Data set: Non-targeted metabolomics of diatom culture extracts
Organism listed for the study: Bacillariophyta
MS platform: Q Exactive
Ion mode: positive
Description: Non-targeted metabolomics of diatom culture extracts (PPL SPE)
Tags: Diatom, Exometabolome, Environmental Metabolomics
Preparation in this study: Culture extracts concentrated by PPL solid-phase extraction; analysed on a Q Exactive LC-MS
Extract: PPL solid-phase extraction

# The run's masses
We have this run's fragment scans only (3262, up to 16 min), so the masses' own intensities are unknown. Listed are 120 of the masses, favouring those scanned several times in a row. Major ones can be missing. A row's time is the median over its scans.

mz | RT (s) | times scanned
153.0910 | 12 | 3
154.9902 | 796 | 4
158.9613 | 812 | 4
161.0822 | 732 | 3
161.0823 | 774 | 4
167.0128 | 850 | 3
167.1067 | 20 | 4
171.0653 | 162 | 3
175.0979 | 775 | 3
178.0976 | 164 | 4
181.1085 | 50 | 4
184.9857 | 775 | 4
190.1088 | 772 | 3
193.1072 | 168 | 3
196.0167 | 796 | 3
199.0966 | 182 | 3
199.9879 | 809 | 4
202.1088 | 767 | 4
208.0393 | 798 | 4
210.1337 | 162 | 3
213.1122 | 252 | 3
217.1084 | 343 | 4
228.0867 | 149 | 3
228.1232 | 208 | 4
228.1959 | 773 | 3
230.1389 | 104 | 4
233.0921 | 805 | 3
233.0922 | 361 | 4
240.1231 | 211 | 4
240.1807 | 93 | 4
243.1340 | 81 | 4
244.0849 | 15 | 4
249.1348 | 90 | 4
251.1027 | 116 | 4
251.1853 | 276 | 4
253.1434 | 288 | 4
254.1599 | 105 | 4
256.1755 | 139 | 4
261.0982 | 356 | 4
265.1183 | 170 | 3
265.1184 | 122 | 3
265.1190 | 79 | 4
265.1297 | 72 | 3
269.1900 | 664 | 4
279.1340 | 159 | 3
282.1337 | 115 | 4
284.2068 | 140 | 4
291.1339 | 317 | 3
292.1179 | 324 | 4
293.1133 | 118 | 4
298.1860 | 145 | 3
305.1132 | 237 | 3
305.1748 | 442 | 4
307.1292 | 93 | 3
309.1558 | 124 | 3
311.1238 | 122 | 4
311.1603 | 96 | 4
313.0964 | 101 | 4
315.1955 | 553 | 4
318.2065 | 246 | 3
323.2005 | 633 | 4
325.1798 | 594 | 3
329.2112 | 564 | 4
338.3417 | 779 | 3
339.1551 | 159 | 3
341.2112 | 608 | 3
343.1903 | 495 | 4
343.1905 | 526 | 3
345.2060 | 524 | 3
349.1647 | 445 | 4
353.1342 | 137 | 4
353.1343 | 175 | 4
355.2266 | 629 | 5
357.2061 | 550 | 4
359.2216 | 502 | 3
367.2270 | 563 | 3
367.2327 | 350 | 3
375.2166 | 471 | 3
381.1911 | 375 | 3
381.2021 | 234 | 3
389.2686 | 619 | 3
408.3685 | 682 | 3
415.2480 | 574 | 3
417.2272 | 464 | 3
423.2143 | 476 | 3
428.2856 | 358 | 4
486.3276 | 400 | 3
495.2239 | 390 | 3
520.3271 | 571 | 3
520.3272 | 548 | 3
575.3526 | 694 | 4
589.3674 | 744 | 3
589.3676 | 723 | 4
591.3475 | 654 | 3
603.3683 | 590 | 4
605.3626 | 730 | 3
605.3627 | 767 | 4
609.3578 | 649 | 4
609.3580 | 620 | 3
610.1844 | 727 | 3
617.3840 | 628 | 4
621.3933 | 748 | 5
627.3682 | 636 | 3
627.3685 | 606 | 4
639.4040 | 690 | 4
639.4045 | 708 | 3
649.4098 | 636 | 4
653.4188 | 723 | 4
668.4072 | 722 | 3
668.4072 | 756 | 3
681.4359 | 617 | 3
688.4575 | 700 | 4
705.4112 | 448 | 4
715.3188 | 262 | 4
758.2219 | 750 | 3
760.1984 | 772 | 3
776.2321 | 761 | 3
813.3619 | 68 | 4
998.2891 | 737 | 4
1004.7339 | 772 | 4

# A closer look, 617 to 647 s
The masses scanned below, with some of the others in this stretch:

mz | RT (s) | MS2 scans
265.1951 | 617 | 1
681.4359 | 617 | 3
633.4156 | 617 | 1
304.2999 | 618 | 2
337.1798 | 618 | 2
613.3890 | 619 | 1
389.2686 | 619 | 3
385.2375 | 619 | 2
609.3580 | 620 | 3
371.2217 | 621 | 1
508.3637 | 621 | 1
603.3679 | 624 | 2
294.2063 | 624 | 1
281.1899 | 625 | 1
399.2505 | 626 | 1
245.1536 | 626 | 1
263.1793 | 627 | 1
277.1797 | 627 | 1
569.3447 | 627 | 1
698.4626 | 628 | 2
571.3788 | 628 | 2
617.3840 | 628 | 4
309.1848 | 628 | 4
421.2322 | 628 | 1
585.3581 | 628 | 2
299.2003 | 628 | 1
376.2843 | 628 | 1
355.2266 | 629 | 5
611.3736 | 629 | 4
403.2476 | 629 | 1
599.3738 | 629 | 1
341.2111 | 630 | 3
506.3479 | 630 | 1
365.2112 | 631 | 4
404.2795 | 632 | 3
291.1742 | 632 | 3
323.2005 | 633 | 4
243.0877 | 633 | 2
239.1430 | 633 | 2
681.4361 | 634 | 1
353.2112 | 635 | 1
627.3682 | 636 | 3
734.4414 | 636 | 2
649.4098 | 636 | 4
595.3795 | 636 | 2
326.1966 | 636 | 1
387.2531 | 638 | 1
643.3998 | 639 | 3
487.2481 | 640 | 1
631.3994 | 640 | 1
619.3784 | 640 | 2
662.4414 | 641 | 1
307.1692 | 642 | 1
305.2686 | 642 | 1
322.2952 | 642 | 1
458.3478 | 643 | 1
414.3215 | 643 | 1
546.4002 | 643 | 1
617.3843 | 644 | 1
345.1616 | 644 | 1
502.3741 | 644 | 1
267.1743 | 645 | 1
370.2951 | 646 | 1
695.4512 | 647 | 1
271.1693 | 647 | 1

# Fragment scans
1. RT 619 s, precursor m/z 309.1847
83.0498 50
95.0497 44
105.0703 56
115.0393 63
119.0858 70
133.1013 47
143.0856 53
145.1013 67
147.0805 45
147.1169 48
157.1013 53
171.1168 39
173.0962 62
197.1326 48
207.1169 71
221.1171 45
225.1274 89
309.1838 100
Tentative composition C21H25O2+.
Assigned peaks:
309.1838: precursor
225.1274: C16H17O+ loss of C5H8O
207.1169: C16H15+
197.1326: C15H17+
173.0962: C12H13O+
171.1168: C13H15+
157.1013: C12H13+
147.1169: C11H15+
147.0805: C10H11O+
143.0856: C11H11+
119.0858: C9H11+
105.0703: C8H9+
95.0497: C6H7O+
83.0498: C5H7O+

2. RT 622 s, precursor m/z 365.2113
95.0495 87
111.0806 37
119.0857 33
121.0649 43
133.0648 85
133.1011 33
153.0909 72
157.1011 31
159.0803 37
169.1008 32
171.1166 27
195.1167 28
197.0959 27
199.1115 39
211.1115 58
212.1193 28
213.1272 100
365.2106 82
Composition C24H29O3+; not identified further.
Assigned peaks:
365.2106: precursor
213.1272: C15H17O+
212.1193: C15H16O+•
211.1115: C15H15O+
199.1115: C14H15O+
197.0959: C14H13O+
195.1167: C15H15+
171.1166: C13H15+
169.1008: C13H13+
159.0803: C11H11O+
157.1011: C12H13+
153.0909: C9H13O2+
133.0648: C9H9O+
121.0649: C8H9O+
119.0857: C9H11+
111.0806: C7H11O+
95.0495: C6H7O+

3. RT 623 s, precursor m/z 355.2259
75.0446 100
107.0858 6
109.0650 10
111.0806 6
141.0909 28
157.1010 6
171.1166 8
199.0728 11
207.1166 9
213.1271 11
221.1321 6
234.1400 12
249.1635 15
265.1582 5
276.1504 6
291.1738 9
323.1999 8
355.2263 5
Composition C23H31O3+; not identified further.
Assigned peaks:
355.2263: precursor
291.1738: C21H23O+
265.1582: C19H21O+ loss of C4H10O2
249.1635: C19H21+
234.1400: C18H18+•
221.1321: C17H17+
213.1271: C15H17O+
207.1166: C16H15+
171.1166: C13H15+
157.1010: C12H13+
141.0909: C8H13O2+
111.0806: C7H11O+
109.0650: C7H9O+
107.0858: C8H11+
75.0446: C3H7O2+

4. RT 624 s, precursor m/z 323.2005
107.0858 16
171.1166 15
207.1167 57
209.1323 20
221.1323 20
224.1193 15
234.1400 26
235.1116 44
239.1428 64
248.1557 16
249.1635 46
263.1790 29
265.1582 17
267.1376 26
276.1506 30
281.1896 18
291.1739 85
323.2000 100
Composition C22H27O2+; not identified further.
Assigned peaks:
323.2000: precursor
291.1739: C21H23O+ loss of CH4O
281.1896: C20H25O+ loss of C2H2O
276.1506: C20H20O+•
267.1376: C18H19O2+ loss of C4H8
265.1582: C19H21O+ loss of C3H6O
263.1790: C20H23+ loss of C2H4O2
249.1635: C19H21+ loss of C3H6O2
248.1557: C19H20+•
239.1428: C17H19O+ loss of C5H8O
235.1116: C17H15O+ loss of C5H12O
234.1400: C18H18+•
224.1193: C16H16O+•
221.1323: C17H17+
209.1323: C16H17+
207.1167: C16H15+
171.1166: C13H15+
107.0858: C8H11+

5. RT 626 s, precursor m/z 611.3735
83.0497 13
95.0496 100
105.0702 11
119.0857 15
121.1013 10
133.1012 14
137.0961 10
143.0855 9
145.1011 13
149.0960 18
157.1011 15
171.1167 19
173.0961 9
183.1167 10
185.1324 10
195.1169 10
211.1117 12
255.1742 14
Composition C40H51O5+; not identified further. This ion alone may not settle the call.
Assigned peaks:
255.1742: C18H23O+
211.1117: C15H15O+
195.1169: C15H15+
185.1324: C14H17+
183.1167: C14H15+
173.0961: C12H13O+
171.1167: C13H15+
157.1011: C12H13+
143.0855: C11H11+
137.0961: C9H13O+
119.0857: C9H11+
105.0702: C8H9+
95.0496: C6H7O+
83.0497: C5H7O+

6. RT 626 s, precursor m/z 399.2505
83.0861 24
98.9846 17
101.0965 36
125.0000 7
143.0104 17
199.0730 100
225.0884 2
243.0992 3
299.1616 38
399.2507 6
[M+H]+ of Tri(butoxyethyl)phosphate (C18H39O7P); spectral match. C(COP(=O)(OCCOCCCC)OCCOCCCC)OCCCC Stereochemistry is not determined.
Assigned peaks:
399.2507: precursor
299.1616: C12H28O6P+
243.0992: C8H20O6P+
225.0884: C8H18O5P+
199.0730: C6H16O5P+
143.0104: C2H8O5P+
125.0000: C2H6O4P+
101.0965: C6H13O+
98.9846: H4O4P+
83.0861: C6H11+

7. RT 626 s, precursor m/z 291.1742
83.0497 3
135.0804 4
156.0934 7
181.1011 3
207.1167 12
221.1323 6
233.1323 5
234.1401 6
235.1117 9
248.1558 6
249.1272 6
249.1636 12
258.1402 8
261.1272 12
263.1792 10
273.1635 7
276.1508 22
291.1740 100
Composition C21H23O+; not identified further.
Assigned peaks:
291.1740: precursor
276.1508: C20H20O+•
273.1635: C21H21+ loss of H2O
263.1792: C20H23+ loss of CO
261.1272: C19H17O+ loss of C2H6
258.1402: C20H18+•
249.1636: C19H21+ loss of C2H2O
249.1272: C18H17O+ loss of C3H6
248.1558: C19H20+•
235.1117: C17H15O+ loss of C4H8
234.1401: C18H18+•
233.1323: C18H17+ loss of C3H6O
221.1323: C17H17+ loss of C4H6O
207.1167: C16H15+ loss of C5H8O
181.1011: C14H13+
156.0934: C12H12+•
83.0497: C5H7O+

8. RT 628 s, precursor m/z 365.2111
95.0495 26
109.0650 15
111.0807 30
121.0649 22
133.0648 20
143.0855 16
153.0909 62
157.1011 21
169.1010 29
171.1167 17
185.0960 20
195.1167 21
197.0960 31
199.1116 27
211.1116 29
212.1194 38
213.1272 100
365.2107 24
Composition C24H29O3+; not identified further.
Assigned peaks:
365.2107: precursor
213.1272: C15H17O+
212.1194: C15H16O+•
211.1116: C15H15O+
199.1116: C14H15O+
197.0960: C14H13O+
195.1167: C15H15+
185.0960: C13H13O+
171.1167: C13H15+
169.1010: C13H13+
157.1011: C12H13+
153.0909: C9H13O2+
143.0855: C11H11+
133.0648: C9H9O+
121.0649: C8H9O+
111.0807: C7H11O+
109.0650: C7H9O+
95.0495: C6H7O+

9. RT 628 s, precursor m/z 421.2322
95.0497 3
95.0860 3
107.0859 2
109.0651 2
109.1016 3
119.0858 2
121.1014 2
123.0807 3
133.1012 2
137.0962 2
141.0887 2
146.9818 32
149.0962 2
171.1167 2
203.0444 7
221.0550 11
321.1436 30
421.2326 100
Elutes with scan 6, and the two masses fit one molecule, C18H39O7P, as [M+H]+ there and [M+Na]+ here. That would make the ion C18H39NaO7P+.
Possible structures for C18H39O7P [M+Na]+ (probability):
0.16 Tri(butoxyethyl)phosphate, CCCCOCCOP(=O)(OCCOCCCC)OCCOCCCC
0.84 none of these
Assigned peaks:
421.2326: precursor
321.1436: C12H27NaO6P+
221.0550: C6H15NaO5P+
203.0444: C6H13NaO4P+
171.1167: C13H15+
146.9818: C2H5NaO4P+
141.0887: C6H14NaO2+
137.0962: C9H13O+
119.0858: C9H11+
109.1016: C8H13+
109.0651: C7H9O+
107.0859: C8H11+
95.0860: C7H11+
95.0497: C6H7O+

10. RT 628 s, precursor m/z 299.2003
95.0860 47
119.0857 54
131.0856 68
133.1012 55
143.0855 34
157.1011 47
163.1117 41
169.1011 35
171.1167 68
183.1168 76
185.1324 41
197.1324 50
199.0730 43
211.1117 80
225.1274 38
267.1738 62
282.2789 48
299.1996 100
Composition C20H27O2+; not identified further.
Assigned peaks:
299.1996: precursor
267.1738: C19H23O+ loss of CH4O
225.1274: C16H17O+ loss of C4H10O
211.1117: C15H15O+ loss of C5H12O
197.1324: C15H17+
185.1324: C14H17+
183.1168: C14H15+
171.1167: C13H15+
169.1011: C13H13+
163.1117: C11H15O+
157.1011: C12H13+
143.0855: C11H11+
131.0856: C10H11+
119.0857: C9H11+
95.0860: C7H11+

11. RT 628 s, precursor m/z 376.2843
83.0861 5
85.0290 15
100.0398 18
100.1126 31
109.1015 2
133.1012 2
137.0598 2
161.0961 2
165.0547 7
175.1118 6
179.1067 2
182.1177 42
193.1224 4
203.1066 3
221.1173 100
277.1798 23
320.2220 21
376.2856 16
Composition C23H38NO3+; not identified further.
Assigned peaks:
376.2856: precursor
320.2220: C19H30NO3+ loss of C4H8
277.1798: C17H25O3+ loss of C6H13N
221.1173: C13H17O3+
193.1224: C12H17O2+
182.1177: C10H16NO2+
175.1118: C12H15O+
165.0547: C9H9O3+
100.1126: C6H14N+
100.0398: C4H6NO2+
85.0290: C4H5O2+
83.0861: C6H11+

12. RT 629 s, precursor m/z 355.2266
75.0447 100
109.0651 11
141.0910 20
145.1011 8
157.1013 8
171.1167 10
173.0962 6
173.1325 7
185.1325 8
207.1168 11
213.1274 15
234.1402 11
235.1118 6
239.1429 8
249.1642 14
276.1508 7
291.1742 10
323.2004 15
Composition C23H31O3+; not identified further.
Assigned peaks:
323.2004: C22H27O2+ loss of CH4O
291.1742: C21H23O+
249.1642: C19H21+
239.1429: C17H19O+
234.1402: C18H18+•
213.1274: C15H17O+
207.1168: C16H15+
185.1325: C14H17+
173.1325: C13H17+
173.0962: C12H13O+
171.1167: C13H15+
157.1013: C12H13+
141.0910: C8H13O2+
109.0651: C7H9O+
75.0447: C3H7O2+

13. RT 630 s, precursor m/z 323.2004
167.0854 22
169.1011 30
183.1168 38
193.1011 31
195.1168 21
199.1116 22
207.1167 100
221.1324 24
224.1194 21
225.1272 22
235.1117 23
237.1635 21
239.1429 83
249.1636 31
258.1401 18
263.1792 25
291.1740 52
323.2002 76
Composition C22H27O2+; not identified further.
Assigned peaks:
323.2002: precursor
291.1740: C21H23O+ loss of CH4O
263.1792: C20H23+ loss of C2H4O2
258.1401: C20H18+•
249.1636: C19H21+ loss of C3H6O2
239.1429: C17H19O+ loss of C5H8O
237.1635: C18H21+ loss of C4H6O2
235.1117: C17H15O+ loss of C5H12O
225.1272: C16H17O+ loss of C6H10O
224.1194: C16H16O+•
221.1324: C17H17+
207.1167: C16H15+
199.1116: C14H15O+
195.1168: C15H15+
193.1011: C15H13+
183.1168: C14H15+
169.1011: C13H13+
167.0854: C13H11+

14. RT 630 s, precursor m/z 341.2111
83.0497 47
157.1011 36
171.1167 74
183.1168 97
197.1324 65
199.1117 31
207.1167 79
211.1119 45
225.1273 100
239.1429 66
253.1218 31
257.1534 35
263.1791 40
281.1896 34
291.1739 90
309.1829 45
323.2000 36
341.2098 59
Composition C22H29O3+; not identified further.
Assigned peaks:
341.2098: precursor
323.2000: C22H27O2+ loss of H2O
291.1739: C21H23O+
281.1896: C20H25O+ loss of C2H4O2
263.1791: C20H23+ loss of C2H6O3
257.1534: C17H21O2+ loss of C5H8O
253.1218: C17H17O2+ loss of C5H12O
239.1429: C17H19O+
225.1273: C16H17O+
211.1119: C15H15O+
207.1167: C16H15+
199.1117: C14H15O+
197.1324: C15H17+
183.1168: C14H15+
171.1167: C13H15+
157.1011: C12H13+
83.0497: C5H7O+

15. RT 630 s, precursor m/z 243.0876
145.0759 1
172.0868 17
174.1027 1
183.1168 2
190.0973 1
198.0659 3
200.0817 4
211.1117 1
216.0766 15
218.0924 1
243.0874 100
[M+H]+ of lumichrome (C12H10N4O2); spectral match. Cc1cc2nc3nc(O)nc(O)c3nc2cc1C Stereochemistry is not determined.
Assigned peaks:
243.0874: precursor
216.0766: C11H10N3O2+ loss of HCN
200.0817: C11H10N3O+ loss of HNCO
198.0659: C11H8N3O+ loss of CH3NO
172.0868: C10H10N3+ loss of C2HNO2

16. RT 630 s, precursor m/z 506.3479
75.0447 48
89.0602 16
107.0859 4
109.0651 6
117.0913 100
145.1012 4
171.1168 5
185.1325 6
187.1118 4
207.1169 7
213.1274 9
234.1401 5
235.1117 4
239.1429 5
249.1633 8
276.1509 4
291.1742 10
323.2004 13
By mass alone: 117.0913 C6H13O2+, 109.0651 C7H9O+, 89.0602 C4H9O2+.

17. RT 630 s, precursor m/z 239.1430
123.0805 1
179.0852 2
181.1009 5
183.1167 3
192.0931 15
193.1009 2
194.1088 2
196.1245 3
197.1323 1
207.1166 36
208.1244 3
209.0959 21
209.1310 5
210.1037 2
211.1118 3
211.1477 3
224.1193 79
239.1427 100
Composition C17H19O+; not identified further.
Assigned peaks:
239.1427: precursor
224.1193: C16H16O+•
211.1477: C16H19+ loss of CO
209.0959: C15H13O+ loss of C2H6
207.1166: C16H15+ loss of CH4O
192.0931: C15H12+•
181.1009: C14H13+ loss of C3H6O

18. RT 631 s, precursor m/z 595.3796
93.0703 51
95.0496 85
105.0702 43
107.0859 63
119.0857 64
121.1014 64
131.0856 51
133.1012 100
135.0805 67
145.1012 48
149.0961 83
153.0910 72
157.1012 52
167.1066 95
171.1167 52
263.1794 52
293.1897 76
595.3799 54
Tentative composition C40H51O4+.
Assigned peaks:
595.3799: precursor
293.1897: C21H25O+
263.1794: C20H23+
171.1167: C13H15+
167.1066: C10H15O2+
157.1012: C12H13+
153.0910: C9H13O2+
131.0856: C10H11+
119.0857: C9H11+
107.0859: C8H11+
105.0702: C8H9+
95.0496: C6H7O+
93.0703: C7H9+

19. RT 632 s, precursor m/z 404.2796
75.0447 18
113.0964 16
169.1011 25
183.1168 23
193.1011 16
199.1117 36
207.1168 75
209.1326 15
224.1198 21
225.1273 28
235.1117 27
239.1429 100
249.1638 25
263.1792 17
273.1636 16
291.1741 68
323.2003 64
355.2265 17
Tentative composition C24H38NO4+. This ion alone may not settle the call.
Assigned peaks:
355.2265: C23H31O3+
323.2003: C22H27O2+
291.1741: C21H23O+
273.1636: C21H21+
209.1326: C16H17+
207.1168: C16H15+
199.1117: C14H15O+
193.1011: C15H13+
183.1168: C14H15+
169.1011: C13H13+
113.0964: C7H13O+
75.0447: C3H7O2+

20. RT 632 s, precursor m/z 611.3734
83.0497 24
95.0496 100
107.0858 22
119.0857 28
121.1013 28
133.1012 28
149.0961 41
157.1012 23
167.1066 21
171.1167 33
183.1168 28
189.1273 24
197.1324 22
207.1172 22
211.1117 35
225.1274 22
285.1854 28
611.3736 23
Composition C40H51O5+; not identified further. This ion alone may not settle the call.
Assigned peaks:
611.3736: precursor
285.1854: C19H25O2+
225.1274: C16H17O+
211.1117: C15H15O+
207.1172: C16H15+
197.1324: C15H17+
189.1273: C13H17O+
183.1168: C14H15+
171.1167: C13H15+
167.1066: C10H15O2+
157.1012: C12H13+
119.0857: C9H11+
107.0858: C8H11+
95.0496: C6H7O+
83.0497: C5H7O+

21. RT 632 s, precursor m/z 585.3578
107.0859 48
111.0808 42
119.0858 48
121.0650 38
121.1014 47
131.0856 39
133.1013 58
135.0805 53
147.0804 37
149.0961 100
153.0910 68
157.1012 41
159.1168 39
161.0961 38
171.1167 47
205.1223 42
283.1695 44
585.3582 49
Formula only (level 4): C38H48O5, [M+H]+.
Assigned peaks:
585.3582: precursor
283.1695: C19H23O2+
205.1223: C13H17O2+
171.1167: C13H15+
161.0961: C11H13O+
159.1168: C12H15+
157.1012: C12H13+
153.0910: C9H13O2+
147.0804: C10H11O+
131.0856: C10H11+
121.0650: C8H9O+
119.0858: C9H11+
111.0808: C7H11O+
107.0859: C8H11+

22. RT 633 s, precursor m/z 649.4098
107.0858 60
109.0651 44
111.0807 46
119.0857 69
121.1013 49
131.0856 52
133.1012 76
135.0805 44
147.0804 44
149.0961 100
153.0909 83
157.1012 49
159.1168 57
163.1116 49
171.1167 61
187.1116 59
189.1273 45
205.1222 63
Tentative composition C40H57O7+.
Assigned peaks:
205.1222: C13H17O2+
189.1273: C13H17O+
187.1116: C13H15O+
171.1167: C13H15+
163.1116: C11H15O+
159.1168: C12H15+
157.1012: C12H13+
153.0909: C9H13O2+
147.0804: C10H11O+
131.0856: C10H11+
119.0857: C9H11+
111.0807: C7H11O+
109.0651: C7H9O+
107.0858: C8H11+

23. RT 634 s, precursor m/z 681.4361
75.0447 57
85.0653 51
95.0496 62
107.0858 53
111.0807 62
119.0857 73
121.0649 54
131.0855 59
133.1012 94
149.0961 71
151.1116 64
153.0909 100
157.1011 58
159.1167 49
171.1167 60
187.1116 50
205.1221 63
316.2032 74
Tentative formulas, best first: C41H61O8+, score 0.72. If right, neutral C41H60O8, [M+H]+. Assuming C41H61O8+: fragment formulas: 205.1221 C13H17O2+, 187.1116 C13H15O+, 171.1167 C13H15+, 159.1167 C12H15+, 157.1011 C12H13+, 153.0909 C9H13O2+, 151.1116 C10H15O+, 131.0855 C10H11+, 121.0649 C8H9O+, 119.0857 C9H11+, 111.0807 C7H11O+, 107.0858 C8H11+, 95.0496 C6H7O+, 85.0653 C5H9O+, 75.0447 C3H7O2+.

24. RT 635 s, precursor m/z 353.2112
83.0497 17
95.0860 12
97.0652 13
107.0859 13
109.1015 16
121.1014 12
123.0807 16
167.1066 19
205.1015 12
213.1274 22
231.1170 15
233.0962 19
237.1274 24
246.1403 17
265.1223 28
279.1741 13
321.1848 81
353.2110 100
Composition C23H29O3+; not identified further.
Assigned peaks:
353.2110: precursor
321.1848: C22H25O2+ loss of CH4O
279.1741: C20H23O+ loss of C3H6O2
265.1223: C18H17O2+ loss of C5H12O
246.1403: C19H18+•
237.1274: C17H17O+
213.1274: C15H17O+
205.1015: C16H13+
167.1066: C10H15O2+
109.1015: C8H13+
107.0859: C8H11+
97.0652: C6H9O+
95.0860: C7H11+
83.0497: C5H7O+

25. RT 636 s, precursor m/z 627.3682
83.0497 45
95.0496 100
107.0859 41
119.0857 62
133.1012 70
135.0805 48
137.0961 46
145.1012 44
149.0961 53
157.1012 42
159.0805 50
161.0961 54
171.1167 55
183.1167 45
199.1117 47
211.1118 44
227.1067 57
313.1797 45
Tentative formulas, best first: C40H51O6+, score 0.68. If right, neutral C40H50O6, [M+H]+. Assuming C40H51O6+: fragment formulas: 313.1797 C20H25O3+, 227.1067 C15H15O2+, 211.1118 C15H15O+, 199.1117 C14H15O+, 183.1167 C14H15+, 171.1167 C13H15+, 161.0961 C11H13O+, 159.0805 C11H11O+, 157.1012 C12H13+, 137.0961 C9H13O+, 119.0857 C9H11+, 107.0859 C8H11+, 95.0496 C6H7O+, 83.0497 C5H7O+.

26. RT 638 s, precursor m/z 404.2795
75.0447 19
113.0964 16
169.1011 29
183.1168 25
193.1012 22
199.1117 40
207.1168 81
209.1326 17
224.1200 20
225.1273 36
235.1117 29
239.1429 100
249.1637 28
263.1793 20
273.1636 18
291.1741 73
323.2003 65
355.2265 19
Composition C24H38NO4+; not identified further. This ion alone may not settle the call.
Assigned peaks:
355.2265: C23H31O3+
323.2003: C22H27O2+
291.1741: C21H23O+
273.1636: C21H21+
209.1326: C16H17+
207.1168: C16H15+
199.1117: C14H15O+
193.1012: C15H13+
183.1168: C14H15+
169.1011: C13H13+
113.0964: C7H13O+
75.0447: C3H7O2+

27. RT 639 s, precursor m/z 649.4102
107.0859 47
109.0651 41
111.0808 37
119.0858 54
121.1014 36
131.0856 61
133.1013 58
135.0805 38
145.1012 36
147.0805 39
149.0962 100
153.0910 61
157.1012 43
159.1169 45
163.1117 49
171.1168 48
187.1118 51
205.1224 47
Tentative composition C40H57O7+.
Assigned peaks:
205.1224: C13H17O2+
187.1118: C13H15O+
171.1168: C13H15+
163.1117: C11H15O+
159.1169: C12H15+
157.1012: C12H13+
153.0910: C9H13O2+
147.0805: C10H11O+
131.0856: C10H11+
119.0858: C9H11+
111.0808: C7H11O+
109.0651: C7H9O+
107.0859: C8H11+

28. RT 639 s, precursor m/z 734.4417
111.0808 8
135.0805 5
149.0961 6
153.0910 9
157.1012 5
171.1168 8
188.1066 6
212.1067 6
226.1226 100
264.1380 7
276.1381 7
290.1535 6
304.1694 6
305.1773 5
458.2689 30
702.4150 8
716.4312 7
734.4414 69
Tentative formulas, best first: C47H60NO6+, score 0.67. If right, neutral C47H59NO6, [M+H]+. Assuming C47H60NO6+: peaks explained: 716.4312 C47H58NO5+, 702.4150 C46H56NO5+, 458.2689 C30H36NO3+, 304.1694 C21H22NO+, 290.1535 C20H20NO+, 276.1381 C19H18NO+, 264.1380 C18H18NO+, 226.1226 C15H16NO+, 212.1067 C14H14NO+, 188.1066 C12H14NO+, 171.1168 C13H15+, 157.1012 C12H13+, 153.0910 C9H13O2+, 111.0808 C7H11O+.

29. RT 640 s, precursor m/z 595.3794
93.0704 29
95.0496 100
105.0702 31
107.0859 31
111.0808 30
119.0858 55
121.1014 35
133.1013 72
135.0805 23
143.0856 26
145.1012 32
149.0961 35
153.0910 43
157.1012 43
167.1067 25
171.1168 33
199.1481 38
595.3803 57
Tentative composition C40H51O4+.
Assigned peaks:
595.3803: precursor
199.1481: C15H19+
171.1168: C13H15+
167.1067: C10H15O2+
157.1012: C12H13+
153.0910: C9H13O2+
143.0856: C11H11+
119.0858: C9H11+
111.0808: C7H11O+
107.0859: C8H11+
105.0702: C8H9+
95.0496: C6H7O+
93.0704: C7H9+

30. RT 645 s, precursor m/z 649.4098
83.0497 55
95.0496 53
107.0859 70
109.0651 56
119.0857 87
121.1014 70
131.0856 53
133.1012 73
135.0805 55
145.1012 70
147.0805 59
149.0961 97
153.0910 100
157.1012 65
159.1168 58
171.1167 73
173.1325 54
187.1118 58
Tentative composition C40H57O7+.
Assigned peaks:
187.1118: C13H15O+
173.1325: C13H17+
171.1167: C13H15+
159.1168: C12H15+
157.1012: C12H13+
153.0910: C9H13O2+
147.0805: C10H11O+
131.0856: C10H11+
119.0857: C9H11+
109.0651: C7H9O+
107.0859: C8H11+
95.0496: C6H7O+
83.0497: C5H7O+

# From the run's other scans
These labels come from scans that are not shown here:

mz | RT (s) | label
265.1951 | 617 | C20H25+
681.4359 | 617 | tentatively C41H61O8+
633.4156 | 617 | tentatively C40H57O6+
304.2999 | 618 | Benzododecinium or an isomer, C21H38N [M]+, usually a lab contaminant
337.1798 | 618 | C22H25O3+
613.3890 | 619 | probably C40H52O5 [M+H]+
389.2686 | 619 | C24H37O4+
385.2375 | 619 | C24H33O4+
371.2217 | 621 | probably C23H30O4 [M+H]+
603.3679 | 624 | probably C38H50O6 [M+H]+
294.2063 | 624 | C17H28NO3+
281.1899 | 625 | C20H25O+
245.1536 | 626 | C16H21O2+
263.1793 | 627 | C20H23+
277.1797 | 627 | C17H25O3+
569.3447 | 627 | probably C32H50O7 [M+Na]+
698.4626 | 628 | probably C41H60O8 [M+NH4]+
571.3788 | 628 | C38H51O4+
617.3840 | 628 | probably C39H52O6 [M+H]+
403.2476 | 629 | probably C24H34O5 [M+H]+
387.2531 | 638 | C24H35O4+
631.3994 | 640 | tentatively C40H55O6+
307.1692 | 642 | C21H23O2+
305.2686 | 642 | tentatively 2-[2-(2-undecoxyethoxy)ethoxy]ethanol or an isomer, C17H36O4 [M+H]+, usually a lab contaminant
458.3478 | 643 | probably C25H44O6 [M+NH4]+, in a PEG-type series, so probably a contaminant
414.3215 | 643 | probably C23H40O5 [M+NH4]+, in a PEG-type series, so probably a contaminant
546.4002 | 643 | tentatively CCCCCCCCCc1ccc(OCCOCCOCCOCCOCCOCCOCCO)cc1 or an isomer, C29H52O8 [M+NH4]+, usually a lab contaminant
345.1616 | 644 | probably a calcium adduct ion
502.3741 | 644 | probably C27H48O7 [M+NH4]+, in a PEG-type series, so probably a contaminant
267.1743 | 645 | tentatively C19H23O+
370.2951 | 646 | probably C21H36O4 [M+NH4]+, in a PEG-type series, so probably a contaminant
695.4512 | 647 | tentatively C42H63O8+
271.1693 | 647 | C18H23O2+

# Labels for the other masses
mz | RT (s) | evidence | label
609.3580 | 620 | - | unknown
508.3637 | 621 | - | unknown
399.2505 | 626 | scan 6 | putatively Tri(butoxyethyl)phosphate, C18H39O7P [M+H]+, usually a lab contaminant
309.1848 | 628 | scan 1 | tentatively C21H25O2+
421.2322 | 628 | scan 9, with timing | probably [M+Na]+ of the molecule that gives 399.2505 (putatively Tri(butoxyethyl)phosphate), usually a lab contaminant
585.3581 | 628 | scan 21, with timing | probably [M+H-H2O]+ of the molecule that gives 603.3679 (C38H50O6)
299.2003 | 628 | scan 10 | C20H27O2+
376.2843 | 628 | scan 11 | C23H38NO3+
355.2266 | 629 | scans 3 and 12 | C23H31O3+
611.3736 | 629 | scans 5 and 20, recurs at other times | probably C40H51O5+ (perhaps background, or a peak's tail)
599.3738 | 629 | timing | probably [M+H-H2O]+ of the molecule that gives 617.3840 (C39H52O6)
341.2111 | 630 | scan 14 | C22H29O3+
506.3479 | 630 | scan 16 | unknown
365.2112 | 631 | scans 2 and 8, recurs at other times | C24H29O3+ (perhaps background, or a peak's tail)
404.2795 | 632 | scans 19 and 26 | tentatively C24H38NO4+
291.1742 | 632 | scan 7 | C21H23O+
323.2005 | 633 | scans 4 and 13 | C22H27O2+
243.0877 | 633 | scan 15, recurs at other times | putatively lumichrome, C12H10N4O2 [M+H]+ (perhaps background, or a peak's tail)
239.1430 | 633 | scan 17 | C17H19O+
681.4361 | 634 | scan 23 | unknown
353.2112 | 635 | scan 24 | C23H29O3+
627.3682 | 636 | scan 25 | unknown
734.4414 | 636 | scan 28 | unknown
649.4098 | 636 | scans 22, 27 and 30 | tentatively C40H57O7+
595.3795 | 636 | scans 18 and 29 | tentatively C40H51O4+
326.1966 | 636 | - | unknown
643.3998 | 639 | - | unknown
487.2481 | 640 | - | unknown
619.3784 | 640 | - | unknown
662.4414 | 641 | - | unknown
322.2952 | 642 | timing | probably [M+NH4]+ of the molecule that gives 305.2686 (tentatively 2-[2-(2-undecoxyethoxy)ethoxy]ethanol or an isomer), usually a lab contaminant
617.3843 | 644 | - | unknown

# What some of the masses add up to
- At 624 s, 2 masses probably come from one molecule, C38H50O6: 603.3679 [M+H]+ and 585.3581 [M+H-H2O]+.
- At 626 s, 2 masses probably come from one molecule, putatively Tri(butoxyethyl)phosphate (C18H39O7P), usually a lab contaminant: 399.2505 [M+H]+ and 421.2322 [M+Na]+.
- At 628 s, 2 masses probably come from one molecule, C39H52O6: 617.3840 [M+H]+ and 599.3738 [M+H-H2O]+.
- At 642 s, 2 masses probably come from one molecule, tentatively 2-[2-(2-undecoxyethoxy)ethoxy]ethanol or an isomer (C17H36O4), usually a lab contaminant: 305.2686 [M+H]+ and 322.2952 [M+NH4]+.